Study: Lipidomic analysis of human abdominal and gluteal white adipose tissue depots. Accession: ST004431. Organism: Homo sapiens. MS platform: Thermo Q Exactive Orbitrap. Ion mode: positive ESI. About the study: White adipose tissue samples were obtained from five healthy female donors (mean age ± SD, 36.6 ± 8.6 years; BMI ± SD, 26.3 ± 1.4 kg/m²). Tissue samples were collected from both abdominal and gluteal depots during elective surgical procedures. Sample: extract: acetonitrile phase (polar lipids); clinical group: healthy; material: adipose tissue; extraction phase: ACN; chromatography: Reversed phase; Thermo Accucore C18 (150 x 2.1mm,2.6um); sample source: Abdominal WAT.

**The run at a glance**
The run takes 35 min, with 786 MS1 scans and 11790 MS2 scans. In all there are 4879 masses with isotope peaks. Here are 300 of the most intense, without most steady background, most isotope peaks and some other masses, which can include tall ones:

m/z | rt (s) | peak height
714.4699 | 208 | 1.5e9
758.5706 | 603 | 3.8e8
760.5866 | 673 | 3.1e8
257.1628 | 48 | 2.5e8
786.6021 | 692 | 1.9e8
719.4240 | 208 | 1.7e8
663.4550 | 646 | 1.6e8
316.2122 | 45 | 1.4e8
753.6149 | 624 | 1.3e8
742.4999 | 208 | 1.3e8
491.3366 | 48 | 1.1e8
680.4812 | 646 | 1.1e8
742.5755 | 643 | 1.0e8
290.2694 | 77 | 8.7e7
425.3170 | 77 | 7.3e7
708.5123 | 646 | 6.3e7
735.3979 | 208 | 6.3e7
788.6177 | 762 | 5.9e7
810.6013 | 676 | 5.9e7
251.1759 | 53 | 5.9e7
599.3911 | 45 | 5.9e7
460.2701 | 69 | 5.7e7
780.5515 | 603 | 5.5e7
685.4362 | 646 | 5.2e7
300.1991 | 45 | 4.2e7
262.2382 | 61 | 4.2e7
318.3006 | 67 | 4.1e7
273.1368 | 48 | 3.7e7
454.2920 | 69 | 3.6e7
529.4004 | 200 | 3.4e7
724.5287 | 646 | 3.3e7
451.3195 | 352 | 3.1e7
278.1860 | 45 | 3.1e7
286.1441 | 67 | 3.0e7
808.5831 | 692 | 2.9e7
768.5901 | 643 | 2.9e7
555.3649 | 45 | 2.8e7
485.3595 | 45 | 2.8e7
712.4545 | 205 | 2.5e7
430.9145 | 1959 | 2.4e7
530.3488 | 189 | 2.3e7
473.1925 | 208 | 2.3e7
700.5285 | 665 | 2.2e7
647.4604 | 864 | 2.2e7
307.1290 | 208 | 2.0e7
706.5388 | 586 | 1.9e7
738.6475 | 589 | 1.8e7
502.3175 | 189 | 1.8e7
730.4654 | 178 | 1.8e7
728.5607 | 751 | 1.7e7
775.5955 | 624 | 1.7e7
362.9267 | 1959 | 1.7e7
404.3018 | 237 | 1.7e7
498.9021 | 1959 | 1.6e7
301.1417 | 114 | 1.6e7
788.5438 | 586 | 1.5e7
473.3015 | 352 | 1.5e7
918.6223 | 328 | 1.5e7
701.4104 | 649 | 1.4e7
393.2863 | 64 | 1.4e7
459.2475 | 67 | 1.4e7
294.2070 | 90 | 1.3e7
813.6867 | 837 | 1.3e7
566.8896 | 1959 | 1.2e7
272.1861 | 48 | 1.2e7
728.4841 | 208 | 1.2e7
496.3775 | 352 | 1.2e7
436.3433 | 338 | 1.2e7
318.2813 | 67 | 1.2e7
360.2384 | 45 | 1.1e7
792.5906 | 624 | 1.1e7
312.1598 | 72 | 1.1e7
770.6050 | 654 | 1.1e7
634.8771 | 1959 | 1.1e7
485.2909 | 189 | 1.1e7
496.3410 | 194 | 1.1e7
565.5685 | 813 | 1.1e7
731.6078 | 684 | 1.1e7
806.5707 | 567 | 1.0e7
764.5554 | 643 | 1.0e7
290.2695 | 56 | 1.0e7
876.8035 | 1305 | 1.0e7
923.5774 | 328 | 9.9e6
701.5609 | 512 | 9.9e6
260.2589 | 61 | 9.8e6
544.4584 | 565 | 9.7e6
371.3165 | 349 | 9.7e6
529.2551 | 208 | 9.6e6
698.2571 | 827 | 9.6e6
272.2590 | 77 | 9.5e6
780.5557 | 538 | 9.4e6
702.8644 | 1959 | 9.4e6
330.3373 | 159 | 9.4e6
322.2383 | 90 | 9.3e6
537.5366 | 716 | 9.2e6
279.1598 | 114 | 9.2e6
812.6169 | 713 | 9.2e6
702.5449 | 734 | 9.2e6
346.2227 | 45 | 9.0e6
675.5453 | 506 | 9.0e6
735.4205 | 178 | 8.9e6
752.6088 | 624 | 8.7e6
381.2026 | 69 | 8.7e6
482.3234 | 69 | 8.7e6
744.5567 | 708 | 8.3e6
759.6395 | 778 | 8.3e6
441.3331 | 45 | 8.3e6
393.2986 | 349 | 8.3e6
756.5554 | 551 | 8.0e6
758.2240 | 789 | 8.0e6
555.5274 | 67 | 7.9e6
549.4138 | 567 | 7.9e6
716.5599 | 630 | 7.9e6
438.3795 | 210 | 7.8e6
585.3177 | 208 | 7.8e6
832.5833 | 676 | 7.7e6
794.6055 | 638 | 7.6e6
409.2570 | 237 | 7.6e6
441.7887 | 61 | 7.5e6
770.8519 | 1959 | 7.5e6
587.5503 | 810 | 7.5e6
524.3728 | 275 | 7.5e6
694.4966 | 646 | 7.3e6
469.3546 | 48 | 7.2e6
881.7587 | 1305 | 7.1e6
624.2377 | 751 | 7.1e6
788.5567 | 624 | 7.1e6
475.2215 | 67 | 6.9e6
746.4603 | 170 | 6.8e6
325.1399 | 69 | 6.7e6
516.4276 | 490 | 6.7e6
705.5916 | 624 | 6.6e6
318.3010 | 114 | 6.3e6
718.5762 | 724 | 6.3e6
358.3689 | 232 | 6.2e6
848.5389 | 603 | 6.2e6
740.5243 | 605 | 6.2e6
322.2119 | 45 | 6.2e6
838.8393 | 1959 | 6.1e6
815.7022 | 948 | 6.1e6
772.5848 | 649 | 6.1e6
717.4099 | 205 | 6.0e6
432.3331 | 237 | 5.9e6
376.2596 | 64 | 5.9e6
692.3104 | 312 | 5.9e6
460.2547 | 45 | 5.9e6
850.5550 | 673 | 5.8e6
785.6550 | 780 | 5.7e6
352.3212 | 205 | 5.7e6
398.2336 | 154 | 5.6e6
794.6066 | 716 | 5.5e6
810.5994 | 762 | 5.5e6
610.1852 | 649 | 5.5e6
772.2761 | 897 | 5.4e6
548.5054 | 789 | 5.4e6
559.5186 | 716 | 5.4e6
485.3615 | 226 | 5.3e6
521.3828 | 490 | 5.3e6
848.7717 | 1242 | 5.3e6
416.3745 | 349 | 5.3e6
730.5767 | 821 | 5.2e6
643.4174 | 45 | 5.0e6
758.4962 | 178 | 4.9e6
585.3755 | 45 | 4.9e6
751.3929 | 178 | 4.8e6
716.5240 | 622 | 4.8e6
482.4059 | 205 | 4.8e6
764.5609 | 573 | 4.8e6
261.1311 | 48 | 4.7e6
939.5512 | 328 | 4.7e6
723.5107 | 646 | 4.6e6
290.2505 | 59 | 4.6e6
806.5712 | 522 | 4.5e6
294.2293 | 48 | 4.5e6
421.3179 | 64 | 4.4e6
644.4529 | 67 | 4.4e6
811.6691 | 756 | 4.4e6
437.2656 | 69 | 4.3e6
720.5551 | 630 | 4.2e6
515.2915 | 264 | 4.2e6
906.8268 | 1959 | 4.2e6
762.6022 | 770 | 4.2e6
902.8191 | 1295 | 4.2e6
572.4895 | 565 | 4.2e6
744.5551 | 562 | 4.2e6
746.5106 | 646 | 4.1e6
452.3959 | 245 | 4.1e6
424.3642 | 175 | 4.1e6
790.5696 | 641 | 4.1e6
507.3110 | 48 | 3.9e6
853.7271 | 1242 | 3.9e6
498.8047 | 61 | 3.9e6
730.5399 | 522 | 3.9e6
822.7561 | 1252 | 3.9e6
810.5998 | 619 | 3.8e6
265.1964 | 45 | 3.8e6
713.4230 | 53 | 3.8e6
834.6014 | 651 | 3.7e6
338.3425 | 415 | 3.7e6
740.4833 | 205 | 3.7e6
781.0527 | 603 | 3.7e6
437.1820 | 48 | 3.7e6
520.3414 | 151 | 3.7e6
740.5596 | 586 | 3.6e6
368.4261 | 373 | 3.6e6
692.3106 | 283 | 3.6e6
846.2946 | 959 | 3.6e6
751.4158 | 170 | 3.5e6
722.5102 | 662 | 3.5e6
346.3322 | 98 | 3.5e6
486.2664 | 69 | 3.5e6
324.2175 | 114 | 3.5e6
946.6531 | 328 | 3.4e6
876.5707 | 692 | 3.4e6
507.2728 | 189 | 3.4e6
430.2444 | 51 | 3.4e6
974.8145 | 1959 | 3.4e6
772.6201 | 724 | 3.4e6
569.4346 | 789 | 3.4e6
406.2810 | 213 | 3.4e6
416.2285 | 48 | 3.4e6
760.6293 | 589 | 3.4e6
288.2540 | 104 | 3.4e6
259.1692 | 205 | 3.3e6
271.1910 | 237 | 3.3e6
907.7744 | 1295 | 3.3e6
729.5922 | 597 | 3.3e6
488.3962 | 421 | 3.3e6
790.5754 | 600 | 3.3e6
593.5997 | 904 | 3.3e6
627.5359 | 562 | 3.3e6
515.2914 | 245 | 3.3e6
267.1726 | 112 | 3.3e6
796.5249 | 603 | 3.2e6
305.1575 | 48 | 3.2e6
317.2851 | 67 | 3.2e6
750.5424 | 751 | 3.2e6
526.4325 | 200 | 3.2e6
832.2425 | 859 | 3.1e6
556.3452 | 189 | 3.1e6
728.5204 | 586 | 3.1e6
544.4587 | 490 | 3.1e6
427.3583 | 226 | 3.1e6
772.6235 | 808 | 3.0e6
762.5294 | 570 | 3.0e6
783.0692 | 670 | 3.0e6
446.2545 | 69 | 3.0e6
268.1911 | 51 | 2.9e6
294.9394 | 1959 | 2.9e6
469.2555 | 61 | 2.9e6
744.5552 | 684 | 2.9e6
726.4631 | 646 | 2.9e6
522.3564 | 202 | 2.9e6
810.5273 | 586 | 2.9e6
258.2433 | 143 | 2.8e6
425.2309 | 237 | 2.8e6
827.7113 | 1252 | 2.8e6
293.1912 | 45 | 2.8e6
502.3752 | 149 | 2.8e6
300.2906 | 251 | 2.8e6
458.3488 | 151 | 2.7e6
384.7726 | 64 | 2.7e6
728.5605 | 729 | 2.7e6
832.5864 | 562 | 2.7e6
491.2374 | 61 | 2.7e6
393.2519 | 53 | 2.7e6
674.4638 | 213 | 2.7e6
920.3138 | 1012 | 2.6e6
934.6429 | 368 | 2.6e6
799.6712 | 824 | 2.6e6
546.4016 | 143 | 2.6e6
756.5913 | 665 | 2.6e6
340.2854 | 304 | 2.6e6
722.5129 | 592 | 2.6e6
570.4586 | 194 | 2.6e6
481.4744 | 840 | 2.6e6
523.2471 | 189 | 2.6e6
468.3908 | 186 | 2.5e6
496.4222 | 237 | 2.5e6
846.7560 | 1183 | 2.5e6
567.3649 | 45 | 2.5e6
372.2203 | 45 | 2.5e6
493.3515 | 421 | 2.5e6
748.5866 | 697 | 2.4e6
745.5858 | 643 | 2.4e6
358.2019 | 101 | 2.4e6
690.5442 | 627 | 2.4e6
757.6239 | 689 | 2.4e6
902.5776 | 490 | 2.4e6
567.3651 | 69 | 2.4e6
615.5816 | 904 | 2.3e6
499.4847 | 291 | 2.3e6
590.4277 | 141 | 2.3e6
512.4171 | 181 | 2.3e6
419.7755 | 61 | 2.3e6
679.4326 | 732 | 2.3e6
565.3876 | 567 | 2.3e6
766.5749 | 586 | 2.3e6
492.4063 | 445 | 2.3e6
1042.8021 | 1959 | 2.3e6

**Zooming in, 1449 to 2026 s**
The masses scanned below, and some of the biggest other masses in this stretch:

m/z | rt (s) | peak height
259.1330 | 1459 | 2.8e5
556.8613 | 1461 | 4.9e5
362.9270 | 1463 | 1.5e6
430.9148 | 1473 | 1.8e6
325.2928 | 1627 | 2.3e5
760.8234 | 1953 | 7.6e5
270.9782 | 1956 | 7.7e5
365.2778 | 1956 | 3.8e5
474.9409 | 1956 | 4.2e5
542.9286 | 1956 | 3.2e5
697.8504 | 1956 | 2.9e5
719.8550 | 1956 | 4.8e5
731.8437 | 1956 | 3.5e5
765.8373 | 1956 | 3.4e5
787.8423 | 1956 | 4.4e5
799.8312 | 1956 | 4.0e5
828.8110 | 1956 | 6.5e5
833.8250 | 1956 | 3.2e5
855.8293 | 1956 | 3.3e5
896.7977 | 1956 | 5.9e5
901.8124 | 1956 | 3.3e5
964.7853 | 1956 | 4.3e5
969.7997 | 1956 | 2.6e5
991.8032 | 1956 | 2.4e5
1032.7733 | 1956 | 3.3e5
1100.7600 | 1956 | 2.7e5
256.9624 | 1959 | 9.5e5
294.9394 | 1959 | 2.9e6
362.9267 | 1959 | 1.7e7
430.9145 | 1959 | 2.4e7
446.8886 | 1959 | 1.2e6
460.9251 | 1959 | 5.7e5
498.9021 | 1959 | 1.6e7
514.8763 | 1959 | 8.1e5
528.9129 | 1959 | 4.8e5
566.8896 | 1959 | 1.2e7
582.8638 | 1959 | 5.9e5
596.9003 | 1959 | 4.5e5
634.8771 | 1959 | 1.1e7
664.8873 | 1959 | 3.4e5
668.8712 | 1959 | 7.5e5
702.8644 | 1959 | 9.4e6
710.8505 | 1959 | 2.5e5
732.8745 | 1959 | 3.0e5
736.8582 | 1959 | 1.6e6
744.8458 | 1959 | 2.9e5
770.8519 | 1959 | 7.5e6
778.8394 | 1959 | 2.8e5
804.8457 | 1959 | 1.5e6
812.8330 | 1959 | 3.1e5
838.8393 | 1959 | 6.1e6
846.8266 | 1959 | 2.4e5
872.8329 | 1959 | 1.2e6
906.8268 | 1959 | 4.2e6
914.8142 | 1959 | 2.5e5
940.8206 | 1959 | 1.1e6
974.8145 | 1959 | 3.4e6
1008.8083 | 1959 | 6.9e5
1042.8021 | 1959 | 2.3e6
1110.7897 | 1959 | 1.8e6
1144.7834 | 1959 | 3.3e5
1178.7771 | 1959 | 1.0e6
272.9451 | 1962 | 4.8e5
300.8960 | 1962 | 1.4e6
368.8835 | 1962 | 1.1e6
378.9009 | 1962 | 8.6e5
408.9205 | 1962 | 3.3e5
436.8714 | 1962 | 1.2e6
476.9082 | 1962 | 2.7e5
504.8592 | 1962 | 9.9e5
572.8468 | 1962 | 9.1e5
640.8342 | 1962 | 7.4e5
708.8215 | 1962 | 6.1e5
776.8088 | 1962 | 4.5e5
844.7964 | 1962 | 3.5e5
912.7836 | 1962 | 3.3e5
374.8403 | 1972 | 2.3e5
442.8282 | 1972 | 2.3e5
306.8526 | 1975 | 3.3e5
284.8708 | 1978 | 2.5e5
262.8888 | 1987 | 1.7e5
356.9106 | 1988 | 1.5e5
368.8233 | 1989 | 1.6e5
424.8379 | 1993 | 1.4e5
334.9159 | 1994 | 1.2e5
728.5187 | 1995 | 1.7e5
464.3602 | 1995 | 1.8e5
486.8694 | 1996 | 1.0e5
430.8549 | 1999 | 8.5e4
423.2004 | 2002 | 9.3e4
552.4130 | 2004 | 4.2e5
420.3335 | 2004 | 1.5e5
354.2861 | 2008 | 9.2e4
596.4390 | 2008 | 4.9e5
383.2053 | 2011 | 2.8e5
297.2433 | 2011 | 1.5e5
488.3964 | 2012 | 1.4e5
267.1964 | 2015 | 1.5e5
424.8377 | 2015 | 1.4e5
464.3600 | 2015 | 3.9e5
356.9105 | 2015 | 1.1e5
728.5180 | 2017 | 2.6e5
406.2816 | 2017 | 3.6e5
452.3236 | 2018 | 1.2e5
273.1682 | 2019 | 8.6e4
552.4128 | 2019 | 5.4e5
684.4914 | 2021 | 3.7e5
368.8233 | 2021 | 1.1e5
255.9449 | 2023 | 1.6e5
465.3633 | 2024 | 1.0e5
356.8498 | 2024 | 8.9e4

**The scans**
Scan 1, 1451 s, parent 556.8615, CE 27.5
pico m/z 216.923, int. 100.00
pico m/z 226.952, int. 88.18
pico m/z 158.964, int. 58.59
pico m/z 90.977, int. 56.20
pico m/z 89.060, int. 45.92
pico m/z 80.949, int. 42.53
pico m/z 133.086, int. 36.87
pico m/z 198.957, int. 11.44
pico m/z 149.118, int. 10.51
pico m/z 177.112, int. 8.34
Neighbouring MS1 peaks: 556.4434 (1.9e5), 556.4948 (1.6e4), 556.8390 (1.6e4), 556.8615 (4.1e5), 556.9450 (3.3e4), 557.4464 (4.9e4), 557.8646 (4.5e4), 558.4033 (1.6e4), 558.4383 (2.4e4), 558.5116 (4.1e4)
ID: Likely inorganic or metal-containing ion.

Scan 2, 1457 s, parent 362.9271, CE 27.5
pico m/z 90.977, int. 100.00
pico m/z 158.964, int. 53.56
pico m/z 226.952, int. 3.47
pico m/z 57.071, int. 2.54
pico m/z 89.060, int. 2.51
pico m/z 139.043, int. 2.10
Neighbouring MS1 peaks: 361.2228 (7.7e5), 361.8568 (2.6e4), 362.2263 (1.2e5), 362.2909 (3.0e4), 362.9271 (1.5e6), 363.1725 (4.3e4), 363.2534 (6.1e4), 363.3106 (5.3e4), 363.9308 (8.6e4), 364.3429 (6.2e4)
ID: Likely salt cluster ion.

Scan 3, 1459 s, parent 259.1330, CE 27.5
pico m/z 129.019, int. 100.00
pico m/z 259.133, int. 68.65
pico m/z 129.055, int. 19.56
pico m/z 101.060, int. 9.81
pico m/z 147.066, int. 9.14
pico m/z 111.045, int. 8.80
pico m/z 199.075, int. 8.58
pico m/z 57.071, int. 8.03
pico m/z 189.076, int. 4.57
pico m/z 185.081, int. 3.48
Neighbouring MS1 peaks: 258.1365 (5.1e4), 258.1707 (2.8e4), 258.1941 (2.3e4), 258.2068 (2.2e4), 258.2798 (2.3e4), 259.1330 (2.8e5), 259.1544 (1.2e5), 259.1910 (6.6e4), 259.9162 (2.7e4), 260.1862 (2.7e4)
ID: Probably not a sample metabolite as such: magnesium adduct ion, MgC10H23N2O2S+.

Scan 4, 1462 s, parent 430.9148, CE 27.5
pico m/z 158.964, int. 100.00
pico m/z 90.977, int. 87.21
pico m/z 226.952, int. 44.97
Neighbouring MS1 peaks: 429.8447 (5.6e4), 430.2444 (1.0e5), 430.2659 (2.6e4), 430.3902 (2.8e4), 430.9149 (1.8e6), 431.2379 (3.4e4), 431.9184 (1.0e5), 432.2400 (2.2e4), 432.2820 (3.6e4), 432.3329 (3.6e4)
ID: Likely salt cluster ion.

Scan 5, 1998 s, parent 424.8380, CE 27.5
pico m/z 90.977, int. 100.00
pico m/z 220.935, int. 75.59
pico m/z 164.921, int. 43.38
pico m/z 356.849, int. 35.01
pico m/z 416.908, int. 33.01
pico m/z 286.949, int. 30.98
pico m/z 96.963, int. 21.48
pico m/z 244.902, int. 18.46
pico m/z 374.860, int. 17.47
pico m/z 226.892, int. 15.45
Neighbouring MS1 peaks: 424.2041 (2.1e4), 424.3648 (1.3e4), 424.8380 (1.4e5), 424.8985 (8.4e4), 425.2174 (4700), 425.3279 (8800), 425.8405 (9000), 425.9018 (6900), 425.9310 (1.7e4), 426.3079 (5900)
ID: Likely inorganic or metal-containing ion.

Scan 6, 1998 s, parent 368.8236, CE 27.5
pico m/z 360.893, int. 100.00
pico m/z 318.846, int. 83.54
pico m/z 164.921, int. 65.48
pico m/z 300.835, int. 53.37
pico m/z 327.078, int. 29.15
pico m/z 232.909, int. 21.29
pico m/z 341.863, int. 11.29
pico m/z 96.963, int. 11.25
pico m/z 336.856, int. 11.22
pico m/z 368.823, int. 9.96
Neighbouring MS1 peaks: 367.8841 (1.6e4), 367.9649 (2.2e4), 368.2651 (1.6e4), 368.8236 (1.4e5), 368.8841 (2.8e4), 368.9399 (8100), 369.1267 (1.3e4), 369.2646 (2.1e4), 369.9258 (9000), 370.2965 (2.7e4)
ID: Likely inorganic or metal-containing ion.

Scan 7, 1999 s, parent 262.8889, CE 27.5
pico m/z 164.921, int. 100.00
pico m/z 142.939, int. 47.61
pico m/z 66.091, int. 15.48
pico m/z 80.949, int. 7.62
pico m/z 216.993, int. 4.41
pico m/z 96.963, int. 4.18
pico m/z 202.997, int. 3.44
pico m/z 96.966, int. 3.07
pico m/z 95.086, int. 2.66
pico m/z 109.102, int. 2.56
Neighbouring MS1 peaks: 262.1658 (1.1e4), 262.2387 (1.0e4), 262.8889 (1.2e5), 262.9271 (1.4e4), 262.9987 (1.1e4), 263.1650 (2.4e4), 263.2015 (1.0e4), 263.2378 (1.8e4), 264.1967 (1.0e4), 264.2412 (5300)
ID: Likely inorganic or metal-containing ion.

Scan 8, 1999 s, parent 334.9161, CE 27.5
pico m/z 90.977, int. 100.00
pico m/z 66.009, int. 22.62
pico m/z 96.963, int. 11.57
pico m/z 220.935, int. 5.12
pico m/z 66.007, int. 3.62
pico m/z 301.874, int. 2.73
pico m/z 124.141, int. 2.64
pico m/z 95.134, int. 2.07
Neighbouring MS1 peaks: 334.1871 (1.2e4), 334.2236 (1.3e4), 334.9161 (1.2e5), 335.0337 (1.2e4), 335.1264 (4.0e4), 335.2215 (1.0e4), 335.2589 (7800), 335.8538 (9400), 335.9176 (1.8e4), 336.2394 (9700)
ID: Likely inorganic or metal-containing ion.

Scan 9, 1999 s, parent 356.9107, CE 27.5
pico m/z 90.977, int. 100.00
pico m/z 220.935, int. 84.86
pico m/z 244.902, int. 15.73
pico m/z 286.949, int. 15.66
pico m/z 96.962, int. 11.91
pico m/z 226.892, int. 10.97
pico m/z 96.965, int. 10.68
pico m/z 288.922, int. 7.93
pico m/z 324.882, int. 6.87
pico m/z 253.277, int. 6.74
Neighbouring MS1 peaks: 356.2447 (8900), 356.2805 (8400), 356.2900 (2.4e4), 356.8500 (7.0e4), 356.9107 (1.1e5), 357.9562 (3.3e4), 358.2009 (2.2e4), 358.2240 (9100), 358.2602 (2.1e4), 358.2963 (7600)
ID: Likely inorganic or metal-containing ion. This scan alone may not settle the call. The spectrum may be mixed.

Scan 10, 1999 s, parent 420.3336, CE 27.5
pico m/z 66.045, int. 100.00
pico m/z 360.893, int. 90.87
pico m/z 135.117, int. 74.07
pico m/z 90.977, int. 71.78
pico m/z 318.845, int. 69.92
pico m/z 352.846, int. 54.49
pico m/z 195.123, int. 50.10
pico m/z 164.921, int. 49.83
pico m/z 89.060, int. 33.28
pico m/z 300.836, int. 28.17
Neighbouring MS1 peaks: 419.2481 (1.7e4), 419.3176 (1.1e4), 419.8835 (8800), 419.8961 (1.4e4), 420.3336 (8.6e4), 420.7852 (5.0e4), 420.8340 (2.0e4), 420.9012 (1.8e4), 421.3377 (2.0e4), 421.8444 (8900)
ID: Best ion formula, uncertain: C22H46NO6+. This spectrum alone may not be enough to confirm it. Some main peaks are unassigned, so the spectrum may be mixed. The spectrum may be mixed.

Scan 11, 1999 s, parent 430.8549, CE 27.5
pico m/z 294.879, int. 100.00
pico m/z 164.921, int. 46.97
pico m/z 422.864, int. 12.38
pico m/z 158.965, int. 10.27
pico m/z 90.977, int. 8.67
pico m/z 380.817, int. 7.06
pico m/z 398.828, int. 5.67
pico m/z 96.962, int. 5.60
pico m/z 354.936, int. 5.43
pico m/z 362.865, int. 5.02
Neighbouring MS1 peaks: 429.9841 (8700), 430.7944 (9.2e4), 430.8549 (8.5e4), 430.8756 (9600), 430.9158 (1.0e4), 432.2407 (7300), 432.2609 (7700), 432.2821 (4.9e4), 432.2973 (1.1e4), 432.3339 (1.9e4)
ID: Likely inorganic or metal-containing ion. The spectrum may be mixed.

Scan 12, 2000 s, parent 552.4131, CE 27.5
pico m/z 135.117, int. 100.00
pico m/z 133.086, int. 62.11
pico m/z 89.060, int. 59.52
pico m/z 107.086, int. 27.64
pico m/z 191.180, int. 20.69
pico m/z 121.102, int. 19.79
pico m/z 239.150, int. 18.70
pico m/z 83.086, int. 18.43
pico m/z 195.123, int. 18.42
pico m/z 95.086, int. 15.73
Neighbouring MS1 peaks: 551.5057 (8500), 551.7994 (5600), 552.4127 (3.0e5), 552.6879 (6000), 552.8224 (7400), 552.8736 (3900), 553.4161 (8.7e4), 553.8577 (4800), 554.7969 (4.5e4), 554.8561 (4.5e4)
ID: Best ion formula, uncertain: C28H58NO9+.
Peaks:
m/z 239.150 C10H23O6+
m/z 195.123 C8H19O5+
m/z 191.180 C14H23+
m/z 135.117 C10H15+
m/z 133.086 C6H13O3+
m/z 121.102 C9H13+
m/z 107.086 C8H11+
m/z 95.086 C7H11+
m/z 89.060 C4H9O2+
m/z 83.086 C6H11+

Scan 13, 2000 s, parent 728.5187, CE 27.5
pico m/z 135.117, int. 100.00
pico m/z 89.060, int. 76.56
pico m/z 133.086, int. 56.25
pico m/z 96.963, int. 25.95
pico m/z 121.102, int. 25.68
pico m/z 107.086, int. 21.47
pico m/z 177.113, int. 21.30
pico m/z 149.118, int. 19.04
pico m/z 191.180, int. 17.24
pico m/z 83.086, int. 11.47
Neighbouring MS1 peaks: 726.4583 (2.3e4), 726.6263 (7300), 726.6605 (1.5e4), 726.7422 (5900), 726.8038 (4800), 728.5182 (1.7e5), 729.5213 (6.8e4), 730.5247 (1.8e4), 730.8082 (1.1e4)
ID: Best ion formula, uncertain: C36H74NO13+. This spectrum alone may not be enough to confirm it.
Chance of each structure for C36H70O13 [M+NH4]+:
0.12 CCCCCCCCCC(=O)OCCOCCOCCOCCOCCOCCOCCOCCOCCOCCOC(=O)CCCCC
0.08 CCCCC(CC)C(=O)OCCOCCOCCOCCOCCOCCOCCOCCOCCOCCOC(=O)C(CC)CCCC
0.04 CCCCCCCC(=O)OCCOCCOCCOCCOCCOCCOCCOCCOCCOCCOC(=O)C(CC)CCCC
0.76 none of these
Peaks:
m/z 191.180 C14H23+
m/z 177.113 C8H17O4+
m/z 149.118 C7H17O3+
m/z 135.117 C10H15+
m/z 133.086 C6H13O3+
m/z 121.102 C9H13+
m/z 107.086 C8H11+
m/z 89.060 C4H9O2+
m/z 83.086 C6H11+

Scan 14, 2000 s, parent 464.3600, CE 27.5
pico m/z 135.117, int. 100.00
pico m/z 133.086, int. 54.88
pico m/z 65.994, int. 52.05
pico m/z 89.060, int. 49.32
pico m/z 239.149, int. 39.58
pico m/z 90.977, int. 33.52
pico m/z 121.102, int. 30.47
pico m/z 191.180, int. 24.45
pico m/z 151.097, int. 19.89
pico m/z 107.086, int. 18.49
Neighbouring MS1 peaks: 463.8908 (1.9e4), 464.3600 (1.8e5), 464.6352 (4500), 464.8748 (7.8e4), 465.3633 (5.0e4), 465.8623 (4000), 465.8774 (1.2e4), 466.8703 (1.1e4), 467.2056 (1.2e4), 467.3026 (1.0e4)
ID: Fragments with one fitting formula: 151.097 C6H15O4+, 135.117 C10H15+, 133.086 C6H13O3+, 121.102 C9H13+, 107.086 C8H11+, 89.060 C4H9O2+. Possible markers: 133.086 (polyethylene glycol unit), 89.060 (polyethylene glycol unit).

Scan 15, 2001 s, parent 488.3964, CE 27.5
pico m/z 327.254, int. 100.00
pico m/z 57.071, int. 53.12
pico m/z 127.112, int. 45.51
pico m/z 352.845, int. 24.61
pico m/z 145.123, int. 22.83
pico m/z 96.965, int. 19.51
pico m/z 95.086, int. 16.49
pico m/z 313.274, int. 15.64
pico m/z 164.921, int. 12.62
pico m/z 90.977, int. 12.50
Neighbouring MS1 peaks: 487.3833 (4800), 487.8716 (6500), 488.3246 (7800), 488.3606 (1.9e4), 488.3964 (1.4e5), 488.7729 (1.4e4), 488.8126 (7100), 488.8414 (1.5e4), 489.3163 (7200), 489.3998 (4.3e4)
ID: Best ion formula, uncertain: C27H54NO6+.
Peaks:
m/z 327.254 C19H35O4+
m/z 313.274 C19H37O3+
m/z 145.123 C8H17O2+
m/z 127.112 C8H15O+
m/z 95.086 C7H11+
m/z 57.071 C4H9+

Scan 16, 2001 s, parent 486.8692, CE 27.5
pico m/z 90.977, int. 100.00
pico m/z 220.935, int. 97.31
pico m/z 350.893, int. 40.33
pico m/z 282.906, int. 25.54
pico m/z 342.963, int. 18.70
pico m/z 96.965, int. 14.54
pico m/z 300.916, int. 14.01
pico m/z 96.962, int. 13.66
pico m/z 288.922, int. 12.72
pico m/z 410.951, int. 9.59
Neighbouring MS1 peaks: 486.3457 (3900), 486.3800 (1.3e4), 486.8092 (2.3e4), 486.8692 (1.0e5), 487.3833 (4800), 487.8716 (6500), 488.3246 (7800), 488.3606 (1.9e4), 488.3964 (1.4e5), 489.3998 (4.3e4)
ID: Likely inorganic or metal-containing ion.

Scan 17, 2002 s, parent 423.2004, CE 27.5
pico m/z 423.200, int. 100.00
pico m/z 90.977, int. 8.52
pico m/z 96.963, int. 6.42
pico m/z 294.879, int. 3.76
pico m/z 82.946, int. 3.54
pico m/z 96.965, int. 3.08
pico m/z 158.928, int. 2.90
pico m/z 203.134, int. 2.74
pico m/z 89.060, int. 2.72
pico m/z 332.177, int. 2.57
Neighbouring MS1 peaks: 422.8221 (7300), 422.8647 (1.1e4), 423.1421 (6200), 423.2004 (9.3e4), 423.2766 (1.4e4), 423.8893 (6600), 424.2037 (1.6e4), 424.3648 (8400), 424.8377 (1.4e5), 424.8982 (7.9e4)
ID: Composition C20H32NaO8+; not identified further. This ion alone may not settle the call.

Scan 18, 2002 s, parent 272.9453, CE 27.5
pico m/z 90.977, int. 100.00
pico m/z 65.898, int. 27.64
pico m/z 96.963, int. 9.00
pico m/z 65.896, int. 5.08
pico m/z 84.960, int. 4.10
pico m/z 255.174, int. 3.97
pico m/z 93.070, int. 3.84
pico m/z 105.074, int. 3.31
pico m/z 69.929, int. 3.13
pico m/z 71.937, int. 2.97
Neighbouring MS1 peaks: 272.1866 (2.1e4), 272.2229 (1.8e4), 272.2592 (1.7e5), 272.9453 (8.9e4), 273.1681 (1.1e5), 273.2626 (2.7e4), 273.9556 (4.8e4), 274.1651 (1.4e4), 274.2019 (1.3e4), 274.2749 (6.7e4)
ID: Likely inorganic or metal-containing ion. The spectrum may be mixed.

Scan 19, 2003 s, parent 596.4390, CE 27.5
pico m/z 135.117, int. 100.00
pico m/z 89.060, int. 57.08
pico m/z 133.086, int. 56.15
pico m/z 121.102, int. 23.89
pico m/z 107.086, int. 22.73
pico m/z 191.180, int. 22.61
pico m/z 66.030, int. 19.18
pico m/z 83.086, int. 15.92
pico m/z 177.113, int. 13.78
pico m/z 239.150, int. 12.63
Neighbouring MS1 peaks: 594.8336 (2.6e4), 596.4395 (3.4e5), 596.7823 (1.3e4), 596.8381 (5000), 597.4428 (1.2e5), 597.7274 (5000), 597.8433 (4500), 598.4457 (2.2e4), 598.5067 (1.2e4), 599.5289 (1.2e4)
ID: Best ion formula, uncertain: C30H62NO10+.
Peaks:
m/z 239.150 C10H23O6+
m/z 191.180 C14H23+
m/z 177.113 C8H17O4+
m/z 135.117 C10H15+
m/z 133.086 C6H13O3+
m/z 121.102 C9H13+
m/z 107.086 C8H11+
m/z 89.060 C4H9O2+
m/z 83.086 C6H11+

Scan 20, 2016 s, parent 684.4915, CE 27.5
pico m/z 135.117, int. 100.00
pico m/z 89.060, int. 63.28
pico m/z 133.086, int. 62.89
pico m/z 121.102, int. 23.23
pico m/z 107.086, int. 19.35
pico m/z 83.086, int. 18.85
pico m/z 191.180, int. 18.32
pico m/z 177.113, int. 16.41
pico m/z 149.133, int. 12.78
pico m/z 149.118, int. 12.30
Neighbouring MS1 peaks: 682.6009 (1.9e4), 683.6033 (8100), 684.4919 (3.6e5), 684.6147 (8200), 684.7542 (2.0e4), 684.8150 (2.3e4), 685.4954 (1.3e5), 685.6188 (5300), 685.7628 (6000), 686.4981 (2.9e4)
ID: Best ion formula, uncertain: C34H70NO12+.
Chance of each structure for C34H66O12 [M+NH4]+:
0.21 CC(C)CC(C)(C#CC(C)(CC(C)C)OCCOCCOCCOCCOCCO)OCCOCCOCCOCCOCCO
0.79 none of these
Peaks:
m/z 191.180 C14H23+
m/z 177.113 C8H17O4+
m/z 149.133 C11H17+
m/z 149.118 C7H17O3+
m/z 135.117 C10H15+
m/z 133.086 C6H13O3+
m/z 121.102 C9H13+
m/z 107.086 C8H11+
m/z 89.060 C4H9O2+
m/z 83.086 C6H11+

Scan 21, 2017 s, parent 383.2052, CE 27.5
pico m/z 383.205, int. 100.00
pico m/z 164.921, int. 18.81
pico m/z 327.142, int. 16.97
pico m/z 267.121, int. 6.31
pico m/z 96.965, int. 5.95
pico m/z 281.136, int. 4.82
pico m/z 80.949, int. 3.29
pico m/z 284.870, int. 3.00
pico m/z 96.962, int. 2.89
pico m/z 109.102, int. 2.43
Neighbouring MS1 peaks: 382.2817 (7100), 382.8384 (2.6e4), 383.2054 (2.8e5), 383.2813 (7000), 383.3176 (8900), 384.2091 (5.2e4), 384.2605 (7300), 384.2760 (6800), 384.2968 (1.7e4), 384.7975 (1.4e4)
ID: Composition C18H32NaO7+; not identified further.

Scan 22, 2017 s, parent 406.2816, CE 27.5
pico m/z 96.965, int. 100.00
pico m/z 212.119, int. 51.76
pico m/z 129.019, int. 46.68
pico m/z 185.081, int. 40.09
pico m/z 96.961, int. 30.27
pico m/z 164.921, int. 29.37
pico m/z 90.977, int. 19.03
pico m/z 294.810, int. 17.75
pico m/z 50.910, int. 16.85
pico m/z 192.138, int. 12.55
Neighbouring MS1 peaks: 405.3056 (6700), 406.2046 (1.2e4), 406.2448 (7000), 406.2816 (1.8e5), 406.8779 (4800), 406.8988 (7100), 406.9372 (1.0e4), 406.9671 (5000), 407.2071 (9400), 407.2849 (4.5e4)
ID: Composition C20H40NO7+; not identified further. This scan alone may not settle the call. Some main peaks are unassigned, so the spectrum may be mixed.

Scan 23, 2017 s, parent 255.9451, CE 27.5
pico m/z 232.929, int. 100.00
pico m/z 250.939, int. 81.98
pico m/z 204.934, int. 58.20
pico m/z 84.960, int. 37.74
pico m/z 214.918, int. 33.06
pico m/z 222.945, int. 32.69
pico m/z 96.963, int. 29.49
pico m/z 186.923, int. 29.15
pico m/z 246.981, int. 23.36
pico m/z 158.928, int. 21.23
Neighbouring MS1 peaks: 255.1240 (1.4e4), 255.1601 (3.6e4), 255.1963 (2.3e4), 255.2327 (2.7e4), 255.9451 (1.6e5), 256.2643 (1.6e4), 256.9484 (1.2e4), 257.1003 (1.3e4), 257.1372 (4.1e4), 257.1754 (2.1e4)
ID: Likely inorganic or metal-containing ion.

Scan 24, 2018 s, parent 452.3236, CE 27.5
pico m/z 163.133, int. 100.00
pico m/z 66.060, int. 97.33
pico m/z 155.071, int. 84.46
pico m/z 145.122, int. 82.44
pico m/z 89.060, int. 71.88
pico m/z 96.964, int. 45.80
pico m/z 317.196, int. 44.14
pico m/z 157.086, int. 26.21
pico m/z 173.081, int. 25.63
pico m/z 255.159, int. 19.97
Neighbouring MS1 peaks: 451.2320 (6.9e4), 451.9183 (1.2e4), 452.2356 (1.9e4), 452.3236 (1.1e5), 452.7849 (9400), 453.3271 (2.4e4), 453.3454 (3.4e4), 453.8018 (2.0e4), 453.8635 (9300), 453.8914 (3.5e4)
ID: [M+NH4]+ of C22H42O8; best candidate, uncertain: Bis[2-(2-butoxyethoxy)ethyl] hexandioate, CCCCOCCOCCOC(=O)CCCCC(=O)OCCOCCOCCCC. This scan alone may not settle the call.
Chance of each structure for C22H42O8 [M+NH4]+:
0.67 Bis[2-(2-butoxyethoxy)ethyl] hexandioate, CCCCOCCOCCOC(=O)CCCCC(=O)OCCOCCOCCCC
0.33 none of these
Peaks:
m/z 173.081 C8H13O4+
m/z 163.133 C8H19O3+
m/z 157.086 C8H13O3+
m/z 155.071 C8H11O3+
m/z 145.122 C8H17O2+
m/z 89.060 C4H9O2+

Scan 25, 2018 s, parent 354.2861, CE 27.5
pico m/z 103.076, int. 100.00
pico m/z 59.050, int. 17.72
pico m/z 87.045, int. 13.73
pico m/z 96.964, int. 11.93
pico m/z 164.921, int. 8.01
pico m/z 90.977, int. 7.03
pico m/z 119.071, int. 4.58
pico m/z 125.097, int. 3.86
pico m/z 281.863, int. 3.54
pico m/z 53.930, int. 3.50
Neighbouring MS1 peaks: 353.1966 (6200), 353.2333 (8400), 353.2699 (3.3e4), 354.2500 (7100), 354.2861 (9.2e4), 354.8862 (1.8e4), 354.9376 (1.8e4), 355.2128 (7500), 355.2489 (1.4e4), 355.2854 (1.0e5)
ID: Likely formula C17H36O6 ([M+NH4]+, ion C17H40NO6+). This scan alone may not settle the call.
Chance of each structure for C17H36O6 [M+NH4]+:
0.38 CCCCOCCOCCOCOCCOCCOCCCC
0.62 none of these
Peaks:
m/z 119.071 C5H11O3+
m/z 103.076 C5H11O2+
m/z 87.045 C4H7O2+
m/z 59.050 C3H7O+

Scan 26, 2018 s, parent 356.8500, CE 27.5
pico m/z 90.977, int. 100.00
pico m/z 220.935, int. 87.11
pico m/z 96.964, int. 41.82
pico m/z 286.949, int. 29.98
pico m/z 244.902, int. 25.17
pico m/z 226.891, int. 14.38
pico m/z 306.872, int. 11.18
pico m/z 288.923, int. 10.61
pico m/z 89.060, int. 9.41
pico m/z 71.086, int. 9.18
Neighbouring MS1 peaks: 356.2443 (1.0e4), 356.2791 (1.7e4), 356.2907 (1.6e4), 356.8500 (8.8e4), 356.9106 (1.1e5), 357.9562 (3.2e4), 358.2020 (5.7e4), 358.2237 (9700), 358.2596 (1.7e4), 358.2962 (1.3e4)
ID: Likely inorganic or metal-containing ion. The spectrum may be mixed.

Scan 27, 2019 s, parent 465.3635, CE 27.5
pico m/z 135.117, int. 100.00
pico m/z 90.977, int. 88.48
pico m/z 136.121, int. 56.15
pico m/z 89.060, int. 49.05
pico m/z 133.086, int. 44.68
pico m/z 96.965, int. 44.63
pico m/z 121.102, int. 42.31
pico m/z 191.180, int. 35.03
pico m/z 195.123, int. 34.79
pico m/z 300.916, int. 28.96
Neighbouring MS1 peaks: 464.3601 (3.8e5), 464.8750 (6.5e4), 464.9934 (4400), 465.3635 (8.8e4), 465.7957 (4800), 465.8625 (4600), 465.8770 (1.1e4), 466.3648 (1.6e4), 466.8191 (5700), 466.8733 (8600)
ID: Fragments with one fitting formula: 135.117 C10H15+, 133.086 C6H13O3+, 121.102 C9H13+, 89.060 C4H9O2+. Possible markers: 133.086 (polyethylene glycol unit), 89.060 (polyethylene glycol unit).

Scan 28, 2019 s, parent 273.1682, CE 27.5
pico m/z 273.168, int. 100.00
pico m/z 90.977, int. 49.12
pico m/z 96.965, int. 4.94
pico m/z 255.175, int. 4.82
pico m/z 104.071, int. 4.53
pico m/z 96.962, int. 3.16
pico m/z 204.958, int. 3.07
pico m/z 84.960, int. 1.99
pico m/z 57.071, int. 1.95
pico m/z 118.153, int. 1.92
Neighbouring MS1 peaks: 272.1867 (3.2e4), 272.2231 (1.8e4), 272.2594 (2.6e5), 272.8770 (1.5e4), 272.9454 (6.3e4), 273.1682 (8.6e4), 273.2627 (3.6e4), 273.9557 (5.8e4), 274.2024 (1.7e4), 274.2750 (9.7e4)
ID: Composition C12H26NaO5+; not identified further. This ion alone may not settle the call. The spectrum may be mixed.

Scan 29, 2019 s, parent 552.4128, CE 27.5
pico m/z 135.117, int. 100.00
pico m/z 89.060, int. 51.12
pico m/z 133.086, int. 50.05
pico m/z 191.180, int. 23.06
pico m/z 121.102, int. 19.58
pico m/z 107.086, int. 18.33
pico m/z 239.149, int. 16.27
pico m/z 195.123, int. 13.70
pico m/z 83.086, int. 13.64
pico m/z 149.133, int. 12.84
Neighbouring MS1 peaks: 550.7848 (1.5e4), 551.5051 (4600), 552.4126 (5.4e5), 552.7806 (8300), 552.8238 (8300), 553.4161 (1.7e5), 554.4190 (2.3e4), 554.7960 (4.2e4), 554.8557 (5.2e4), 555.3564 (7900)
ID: Best ion formula, uncertain: C28H58NO9+.
Peaks:
m/z 239.149 C10H23O6+
m/z 195.123 C8H19O5+
m/z 191.180 C14H23+
m/z 149.133 C11H17+
m/z 135.117 C10H15+
m/z 133.086 C6H13O3+
m/z 121.102 C9H13+
m/z 107.086 C8H11+
m/z 89.060 C4H9O2+
m/z 83.086 C6H11+

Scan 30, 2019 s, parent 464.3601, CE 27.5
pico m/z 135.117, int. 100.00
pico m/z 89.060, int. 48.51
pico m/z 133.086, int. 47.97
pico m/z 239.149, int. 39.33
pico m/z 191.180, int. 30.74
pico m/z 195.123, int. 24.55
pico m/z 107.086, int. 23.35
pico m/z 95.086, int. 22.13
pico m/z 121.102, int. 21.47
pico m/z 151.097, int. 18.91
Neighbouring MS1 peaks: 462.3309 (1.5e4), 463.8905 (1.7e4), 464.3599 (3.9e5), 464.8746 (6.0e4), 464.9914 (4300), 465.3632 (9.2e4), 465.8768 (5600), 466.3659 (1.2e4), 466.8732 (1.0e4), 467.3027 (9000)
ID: Tentative formulas, best first: C24H50NO7+, score 0.58. Top candidate: [M+NH4]+ of C24H46O7. If C24H50NO7+: fragment formulas: 239.149 C10H23O6+, 195.123 C8H19O5+, 191.180 C14H23+, 151.097 C6H15O4+, 135.117 C10H15+, 121.102 C9H13+, 107.086 C8H11+, 95.086 C7H11+.

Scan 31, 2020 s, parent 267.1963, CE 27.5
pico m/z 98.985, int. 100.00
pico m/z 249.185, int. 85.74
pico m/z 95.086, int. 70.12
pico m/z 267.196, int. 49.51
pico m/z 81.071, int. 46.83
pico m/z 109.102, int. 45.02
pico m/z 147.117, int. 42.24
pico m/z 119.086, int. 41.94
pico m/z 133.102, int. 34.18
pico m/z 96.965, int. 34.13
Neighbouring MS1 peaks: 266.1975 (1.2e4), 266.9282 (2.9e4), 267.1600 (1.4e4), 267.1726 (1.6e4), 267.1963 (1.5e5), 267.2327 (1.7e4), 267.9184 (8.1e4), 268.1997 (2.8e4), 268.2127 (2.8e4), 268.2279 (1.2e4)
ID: Composition C16H27O3+; not identified further.
Peaks:
m/z 267.196 C16H27O3+ precursor
m/z 249.185 C16H25O2+ (H2O lost)
m/z 147.117 C11H15+
m/z 133.102 C10H13+
m/z 119.086 C9H11+
m/z 109.102 C8H13+
m/z 95.086 C7H11+
m/z 81.071 C6H9+

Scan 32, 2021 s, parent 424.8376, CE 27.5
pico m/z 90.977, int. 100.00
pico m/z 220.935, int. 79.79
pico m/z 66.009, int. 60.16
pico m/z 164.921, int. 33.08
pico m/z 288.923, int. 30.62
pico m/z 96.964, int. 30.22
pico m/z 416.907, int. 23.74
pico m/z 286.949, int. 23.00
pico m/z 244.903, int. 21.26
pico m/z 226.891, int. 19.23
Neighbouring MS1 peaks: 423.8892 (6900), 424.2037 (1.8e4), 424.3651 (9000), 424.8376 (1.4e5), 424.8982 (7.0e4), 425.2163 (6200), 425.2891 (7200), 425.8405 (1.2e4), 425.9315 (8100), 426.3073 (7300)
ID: Likely inorganic or metal-containing ion.

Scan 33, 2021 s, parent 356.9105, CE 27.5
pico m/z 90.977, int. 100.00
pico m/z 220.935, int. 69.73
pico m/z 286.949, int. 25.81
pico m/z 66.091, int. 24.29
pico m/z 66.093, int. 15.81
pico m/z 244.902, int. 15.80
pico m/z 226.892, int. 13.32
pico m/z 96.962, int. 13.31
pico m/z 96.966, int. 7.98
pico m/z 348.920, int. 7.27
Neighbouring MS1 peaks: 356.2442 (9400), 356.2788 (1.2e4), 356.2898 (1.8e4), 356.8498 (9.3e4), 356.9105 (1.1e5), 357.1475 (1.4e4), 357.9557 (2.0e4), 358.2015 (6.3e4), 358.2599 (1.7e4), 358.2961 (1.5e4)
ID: Likely inorganic or metal-containing ion. The spectrum may be mixed.

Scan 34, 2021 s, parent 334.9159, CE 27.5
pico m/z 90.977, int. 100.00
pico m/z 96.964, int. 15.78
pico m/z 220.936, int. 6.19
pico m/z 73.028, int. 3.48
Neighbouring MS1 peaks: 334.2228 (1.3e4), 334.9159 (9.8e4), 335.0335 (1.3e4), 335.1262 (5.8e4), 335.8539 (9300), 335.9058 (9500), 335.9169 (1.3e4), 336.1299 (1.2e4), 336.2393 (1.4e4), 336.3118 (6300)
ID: Likely inorganic or metal-containing ion. The spectrum may be mixed.

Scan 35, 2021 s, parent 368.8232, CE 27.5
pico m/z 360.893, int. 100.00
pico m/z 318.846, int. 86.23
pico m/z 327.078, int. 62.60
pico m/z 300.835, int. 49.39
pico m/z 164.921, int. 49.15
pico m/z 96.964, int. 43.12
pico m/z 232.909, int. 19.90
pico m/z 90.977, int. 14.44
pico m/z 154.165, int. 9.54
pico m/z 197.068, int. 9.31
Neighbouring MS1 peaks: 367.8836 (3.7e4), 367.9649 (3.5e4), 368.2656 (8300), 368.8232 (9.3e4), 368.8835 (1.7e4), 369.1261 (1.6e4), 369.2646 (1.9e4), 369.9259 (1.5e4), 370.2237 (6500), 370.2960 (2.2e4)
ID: Likely inorganic or metal-containing ion.

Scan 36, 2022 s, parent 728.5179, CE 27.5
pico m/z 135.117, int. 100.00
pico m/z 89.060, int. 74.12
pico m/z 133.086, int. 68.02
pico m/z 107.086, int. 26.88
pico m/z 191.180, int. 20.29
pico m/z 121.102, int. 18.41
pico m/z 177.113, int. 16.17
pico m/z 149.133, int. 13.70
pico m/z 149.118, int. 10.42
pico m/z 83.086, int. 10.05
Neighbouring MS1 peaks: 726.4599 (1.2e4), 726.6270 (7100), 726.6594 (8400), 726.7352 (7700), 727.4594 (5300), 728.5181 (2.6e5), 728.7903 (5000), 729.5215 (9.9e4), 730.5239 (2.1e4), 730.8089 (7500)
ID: Best ion formula, uncertain: C36H74NO13+. This spectrum alone may not be enough to confirm it.
Chance of each structure for C36H70O13 [M+NH4]+:
0.12 CCCCCCCCCC(=O)OCCOCCOCCOCCOCCOCCOCCOCCOCCOCCOC(=O)CCCCC
0.08 CCCCC(CC)C(=O)OCCOCCOCCOCCOCCOCCOCCOCCOCCOCCOC(=O)C(CC)CCCC
0.04 CCCCCCCC(=O)OCCOCCOCCOCCOCCOCCOCCOCCOCCOCCOC(=O)C(CC)CCCC
0.76 none of these
Peaks:
m/z 191.180 C14H23+
m/z 177.113 C8H17O4+
m/z 149.133 C11H17+
m/z 149.118 C7H17O3+
m/z 135.117 C10H15+
m/z 133.086 C6H13O3+
m/z 121.102 C9H13+
m/z 107.086 C8H11+
m/z 89.060 C4H9O2+
m/z 83.086 C6H11+

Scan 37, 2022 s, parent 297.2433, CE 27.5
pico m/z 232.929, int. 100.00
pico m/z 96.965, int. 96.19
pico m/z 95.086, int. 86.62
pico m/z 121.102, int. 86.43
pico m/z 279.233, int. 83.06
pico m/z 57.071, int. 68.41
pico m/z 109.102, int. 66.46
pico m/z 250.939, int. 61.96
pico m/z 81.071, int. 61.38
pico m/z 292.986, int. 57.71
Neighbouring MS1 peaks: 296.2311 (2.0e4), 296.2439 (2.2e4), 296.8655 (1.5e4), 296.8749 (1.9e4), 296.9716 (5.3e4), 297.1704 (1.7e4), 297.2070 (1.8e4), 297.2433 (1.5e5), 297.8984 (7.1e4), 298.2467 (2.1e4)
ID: Composition C18H33O3+; not identified further. The spectrum may be mixed.
Peaks:
m/z 279.233 C18H31O2+ (H2O lost)
m/z 121.102 C9H13+
m/z 109.102 C8H13+
m/z 95.086 C7H11+
m/z 81.071 C6H9+
m/z 57.071 C4H9+

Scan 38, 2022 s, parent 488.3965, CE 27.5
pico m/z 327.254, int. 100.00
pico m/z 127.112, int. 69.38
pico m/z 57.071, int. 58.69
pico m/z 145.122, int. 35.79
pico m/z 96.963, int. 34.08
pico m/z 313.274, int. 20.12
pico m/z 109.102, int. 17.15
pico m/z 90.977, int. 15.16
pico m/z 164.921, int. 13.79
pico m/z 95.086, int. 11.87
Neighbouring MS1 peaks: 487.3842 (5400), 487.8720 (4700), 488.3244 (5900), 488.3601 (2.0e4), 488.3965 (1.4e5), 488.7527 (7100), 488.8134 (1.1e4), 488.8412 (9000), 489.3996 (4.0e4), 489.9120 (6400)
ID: Best ion formula, uncertain: C27H54NO6+.
Peaks:
m/z 327.254 C19H35O4+
m/z 313.274 C19H37O3+
m/z 145.122 C8H17O2+
m/z 127.112 C8H15O+
m/z 109.102 C8H13+
m/z 95.086 C7H11+
m/z 57.071 C4H9+

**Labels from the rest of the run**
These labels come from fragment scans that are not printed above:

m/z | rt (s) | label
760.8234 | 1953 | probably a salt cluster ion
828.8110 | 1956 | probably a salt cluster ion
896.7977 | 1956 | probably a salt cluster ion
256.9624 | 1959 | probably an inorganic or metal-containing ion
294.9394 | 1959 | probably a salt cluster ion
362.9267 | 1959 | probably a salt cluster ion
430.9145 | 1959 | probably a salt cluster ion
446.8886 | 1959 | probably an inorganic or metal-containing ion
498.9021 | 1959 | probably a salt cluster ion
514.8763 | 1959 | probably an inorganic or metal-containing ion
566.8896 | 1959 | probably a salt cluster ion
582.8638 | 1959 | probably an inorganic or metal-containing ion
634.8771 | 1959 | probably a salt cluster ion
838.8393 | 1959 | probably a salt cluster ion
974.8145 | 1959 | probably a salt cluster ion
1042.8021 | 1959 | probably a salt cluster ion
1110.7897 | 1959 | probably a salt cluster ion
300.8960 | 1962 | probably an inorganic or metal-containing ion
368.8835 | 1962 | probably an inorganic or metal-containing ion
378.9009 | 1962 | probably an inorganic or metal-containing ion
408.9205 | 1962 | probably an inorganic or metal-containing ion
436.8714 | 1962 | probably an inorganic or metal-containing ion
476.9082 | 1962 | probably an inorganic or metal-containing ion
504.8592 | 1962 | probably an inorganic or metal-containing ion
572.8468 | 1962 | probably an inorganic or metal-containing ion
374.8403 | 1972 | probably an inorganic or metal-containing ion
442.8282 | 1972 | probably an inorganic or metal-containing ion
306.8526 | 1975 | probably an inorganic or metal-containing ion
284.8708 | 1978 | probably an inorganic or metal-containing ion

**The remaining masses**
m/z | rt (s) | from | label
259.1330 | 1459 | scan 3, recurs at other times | probably a magnesium adduct ion (perhaps background, or a peak's tail)
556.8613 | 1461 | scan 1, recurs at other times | probably an inorganic or metal-containing ion (perhaps background, or a peak's tail)
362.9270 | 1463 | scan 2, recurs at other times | probably a salt cluster ion (perhaps background, or a peak's tail)
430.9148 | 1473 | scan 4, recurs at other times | probably a salt cluster ion (perhaps background, or a peak's tail)
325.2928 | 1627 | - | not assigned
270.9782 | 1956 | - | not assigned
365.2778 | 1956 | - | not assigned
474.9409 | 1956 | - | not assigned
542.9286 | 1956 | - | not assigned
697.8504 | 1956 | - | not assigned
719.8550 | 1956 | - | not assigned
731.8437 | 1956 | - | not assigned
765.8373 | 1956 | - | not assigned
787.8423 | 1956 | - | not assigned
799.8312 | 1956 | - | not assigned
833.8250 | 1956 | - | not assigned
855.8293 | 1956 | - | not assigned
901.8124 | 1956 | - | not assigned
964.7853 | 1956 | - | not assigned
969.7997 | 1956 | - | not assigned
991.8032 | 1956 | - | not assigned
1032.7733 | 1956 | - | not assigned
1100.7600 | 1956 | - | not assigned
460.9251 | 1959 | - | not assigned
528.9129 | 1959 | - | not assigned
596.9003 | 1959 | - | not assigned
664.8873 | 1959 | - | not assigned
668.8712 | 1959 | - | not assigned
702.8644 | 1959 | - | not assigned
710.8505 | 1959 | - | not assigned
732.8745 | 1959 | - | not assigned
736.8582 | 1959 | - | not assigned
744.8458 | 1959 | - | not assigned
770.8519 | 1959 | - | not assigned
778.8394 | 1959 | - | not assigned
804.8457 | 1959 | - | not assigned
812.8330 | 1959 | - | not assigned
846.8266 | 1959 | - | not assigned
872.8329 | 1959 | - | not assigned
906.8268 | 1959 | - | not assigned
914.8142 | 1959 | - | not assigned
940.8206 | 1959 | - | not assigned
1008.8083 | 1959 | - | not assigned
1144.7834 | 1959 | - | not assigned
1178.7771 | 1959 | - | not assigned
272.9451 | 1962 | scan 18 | probably an inorganic or metal-containing ion
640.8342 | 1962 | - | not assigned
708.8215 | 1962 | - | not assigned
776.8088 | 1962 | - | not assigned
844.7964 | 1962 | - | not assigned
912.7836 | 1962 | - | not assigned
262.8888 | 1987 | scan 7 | probably an inorganic or metal-containing ion
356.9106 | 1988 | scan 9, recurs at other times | probably an inorganic or metal-containing ion (perhaps background, or a peak's tail)
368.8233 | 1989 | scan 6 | probably an inorganic or metal-containing ion
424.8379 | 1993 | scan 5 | probably an inorganic or metal-containing ion
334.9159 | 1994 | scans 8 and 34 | probably an inorganic or metal-containing ion
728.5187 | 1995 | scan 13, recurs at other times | tentatively C36H74NO13+ (perhaps background, or a peak's tail)
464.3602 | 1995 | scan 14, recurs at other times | not assigned (perhaps background, or a peak's tail)
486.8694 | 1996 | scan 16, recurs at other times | probably an inorganic or metal-containing ion (perhaps background, or a peak's tail)
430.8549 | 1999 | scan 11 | probably an inorganic or metal-containing ion
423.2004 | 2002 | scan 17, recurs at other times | probably C20H32NaO8+ (perhaps background, or a peak's tail)
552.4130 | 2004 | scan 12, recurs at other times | tentatively C28H58NO9+ (perhaps background, or a peak's tail)
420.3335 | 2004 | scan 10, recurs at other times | tentatively C22H46NO6+ (the spectrum may be mixed) (perhaps background, or a peak's tail)
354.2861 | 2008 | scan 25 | probably C17H36O6 [M+NH4]+
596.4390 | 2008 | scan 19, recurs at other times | tentatively C30H62NO10+ (perhaps background, or a peak's tail)
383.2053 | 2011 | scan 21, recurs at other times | probably C18H32NaO7+ (perhaps background, or a peak's tail)
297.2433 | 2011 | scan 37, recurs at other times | C18H33O3+ (the spectrum may be mixed) (perhaps background, or a peak's tail)
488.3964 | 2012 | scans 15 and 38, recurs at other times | tentatively C27H54NO6+ (perhaps background, or a peak's tail)
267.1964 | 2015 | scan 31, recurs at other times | C16H27O3+ (perhaps background, or a peak's tail)
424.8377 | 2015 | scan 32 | probably an inorganic or metal-containing ion
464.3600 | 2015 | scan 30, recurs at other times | not assigned (perhaps background, or a peak's tail)
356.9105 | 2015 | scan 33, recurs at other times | probably an inorganic or metal-containing ion (perhaps background, or a peak's tail)
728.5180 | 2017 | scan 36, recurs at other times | tentatively C36H74NO13+ (perhaps background, or a peak's tail)
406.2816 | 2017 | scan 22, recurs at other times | probably C20H40NO7+ (the spectrum may be mixed) (perhaps background, or a peak's tail)
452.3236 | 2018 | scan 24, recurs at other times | tentatively Bis[2-(2-butoxyethoxy)ethyl] hexandioate, C22H42O8 [M+NH4]+, usually a lab contaminant (perhaps background, or a peak's tail)
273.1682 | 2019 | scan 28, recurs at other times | probably C12H26NaO5+ (the spectrum may be mixed) (perhaps background, or a peak's tail)
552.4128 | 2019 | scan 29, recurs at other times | tentatively C28H58NO9+ (perhaps background, or a peak's tail)
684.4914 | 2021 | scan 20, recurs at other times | tentatively C34H70NO12+ (perhaps background, or a peak's tail)
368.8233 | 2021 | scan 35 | probably an inorganic or metal-containing ion
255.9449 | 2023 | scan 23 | probably an inorganic or metal-containing ion
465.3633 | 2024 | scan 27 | not assigned
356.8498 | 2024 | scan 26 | probably an inorganic or metal-containing ion